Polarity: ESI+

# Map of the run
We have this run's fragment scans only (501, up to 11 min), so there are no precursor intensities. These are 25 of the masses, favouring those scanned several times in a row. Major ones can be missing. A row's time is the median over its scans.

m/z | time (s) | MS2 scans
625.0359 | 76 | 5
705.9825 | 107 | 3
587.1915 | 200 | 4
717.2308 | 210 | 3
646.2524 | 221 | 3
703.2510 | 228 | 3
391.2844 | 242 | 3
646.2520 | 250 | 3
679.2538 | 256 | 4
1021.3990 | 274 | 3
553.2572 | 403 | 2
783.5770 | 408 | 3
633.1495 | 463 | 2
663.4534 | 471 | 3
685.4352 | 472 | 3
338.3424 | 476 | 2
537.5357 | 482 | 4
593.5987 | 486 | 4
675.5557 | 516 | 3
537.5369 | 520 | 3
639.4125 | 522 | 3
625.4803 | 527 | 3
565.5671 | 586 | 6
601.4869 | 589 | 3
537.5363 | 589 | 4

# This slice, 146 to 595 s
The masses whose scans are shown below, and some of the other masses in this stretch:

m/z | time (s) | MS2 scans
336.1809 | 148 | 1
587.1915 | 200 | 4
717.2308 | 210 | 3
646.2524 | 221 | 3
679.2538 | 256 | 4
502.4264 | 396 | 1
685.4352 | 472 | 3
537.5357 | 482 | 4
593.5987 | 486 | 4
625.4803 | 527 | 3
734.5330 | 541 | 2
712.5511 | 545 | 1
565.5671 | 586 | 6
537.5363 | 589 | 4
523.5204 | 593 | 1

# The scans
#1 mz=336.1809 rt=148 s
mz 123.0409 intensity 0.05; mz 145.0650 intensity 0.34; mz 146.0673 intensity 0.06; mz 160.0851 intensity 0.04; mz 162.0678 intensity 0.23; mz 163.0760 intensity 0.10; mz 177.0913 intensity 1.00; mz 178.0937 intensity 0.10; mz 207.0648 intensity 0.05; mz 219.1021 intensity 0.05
Tentative composition C18H26NO5+. Confidence 0.87.
Peak assignments:
  145.0650 C10H9O+
  162.0678 C10H10O2+•
  163.0760 C10H11O2+
  177.0913 C11H13O2+
  207.0648 C11H11O4+
  219.1021 C13H15O3+

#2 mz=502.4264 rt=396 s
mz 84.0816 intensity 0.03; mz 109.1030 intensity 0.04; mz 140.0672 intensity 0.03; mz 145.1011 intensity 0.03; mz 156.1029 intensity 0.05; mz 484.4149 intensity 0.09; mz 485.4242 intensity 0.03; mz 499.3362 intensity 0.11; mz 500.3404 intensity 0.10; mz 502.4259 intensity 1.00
Tentative composition C32H56NO3+.

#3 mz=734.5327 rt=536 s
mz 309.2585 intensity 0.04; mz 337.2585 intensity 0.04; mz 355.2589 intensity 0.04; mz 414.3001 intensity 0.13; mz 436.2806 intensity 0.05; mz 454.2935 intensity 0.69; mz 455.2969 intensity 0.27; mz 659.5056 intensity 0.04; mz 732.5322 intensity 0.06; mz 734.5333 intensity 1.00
[M+Na]+ of C44H73NO6; a weak lead is CCCCCC=CCC=CCCCCCCCC(=O)OC1CCC2(C)C(CCC3C2CC(O)C2(C)C(C(C)CCC(=O)NCC(=O)O)CCC32)C1 or something close to it. Confidence 0.67.
Peak assignments:
  309.2585 C23H33+
  337.2585 C17H37O6+
  414.3001 C26H40NO3+
  454.2935 C26H41NNaO4+
  659.5056 C44H67O4+
  734.5333 C44H73NNaO6+ precursor

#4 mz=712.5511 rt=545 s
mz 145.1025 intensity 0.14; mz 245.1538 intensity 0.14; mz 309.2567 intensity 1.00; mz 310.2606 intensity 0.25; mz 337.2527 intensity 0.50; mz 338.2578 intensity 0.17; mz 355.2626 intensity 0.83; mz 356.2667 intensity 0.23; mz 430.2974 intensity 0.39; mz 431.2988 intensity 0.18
Comes out with scan 3, and the two masses fit one molecule, C44H73NO6, as [M+Na]+ there and [M+H]+ here. The ion is then C44H74NO6+.

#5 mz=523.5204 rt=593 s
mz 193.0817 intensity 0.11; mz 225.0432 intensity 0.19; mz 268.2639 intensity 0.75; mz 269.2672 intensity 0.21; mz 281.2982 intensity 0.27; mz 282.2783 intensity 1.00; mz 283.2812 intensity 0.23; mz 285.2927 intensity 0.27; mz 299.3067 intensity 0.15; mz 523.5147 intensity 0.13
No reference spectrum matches. Formula candidates: C33H67N2O2+ 0.44.

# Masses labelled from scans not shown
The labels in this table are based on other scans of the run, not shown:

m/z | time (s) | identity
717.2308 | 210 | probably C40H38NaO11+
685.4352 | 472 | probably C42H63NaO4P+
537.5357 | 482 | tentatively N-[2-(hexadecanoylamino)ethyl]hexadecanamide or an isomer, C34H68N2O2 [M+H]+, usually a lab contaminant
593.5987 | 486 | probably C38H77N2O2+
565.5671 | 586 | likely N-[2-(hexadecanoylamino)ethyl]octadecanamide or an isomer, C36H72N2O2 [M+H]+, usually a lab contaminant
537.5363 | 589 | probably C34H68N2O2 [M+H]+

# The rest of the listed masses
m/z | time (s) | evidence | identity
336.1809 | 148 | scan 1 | tentatively C18H26NO5+
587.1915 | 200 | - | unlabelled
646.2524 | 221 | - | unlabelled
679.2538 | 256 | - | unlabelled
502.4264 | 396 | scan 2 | tentatively C32H56NO3+
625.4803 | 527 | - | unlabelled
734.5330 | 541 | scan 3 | tentatively CCCCCC=CCC=CCCCCCCCC(=O)OC1CCC2(C)C(CCC3C2CC(O)C2(C)C(C(C)CCC(=O)NCC(=O)O)CCC32)C1 or an isomer, C44H73NO6 [M+Na]+
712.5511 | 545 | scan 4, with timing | probably [M+H]+ of the molecule that gives 734.5330 (C44H73NO6)
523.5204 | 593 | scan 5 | unlabelled

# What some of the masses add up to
- At 541 s, 2 masses probably come from one molecule, tentatively CCCCCC=CCC=CCCCCCCCC(=O)OC1CCC2(C)C(CCC3C2CC(O)C2(C)C(C(C)CCC(=O)NCC(=O)O)CCC32)C1 or an isomer (C44H73NO6): 734.5330 [M+Na]+ and 712.5511 [M+H]+.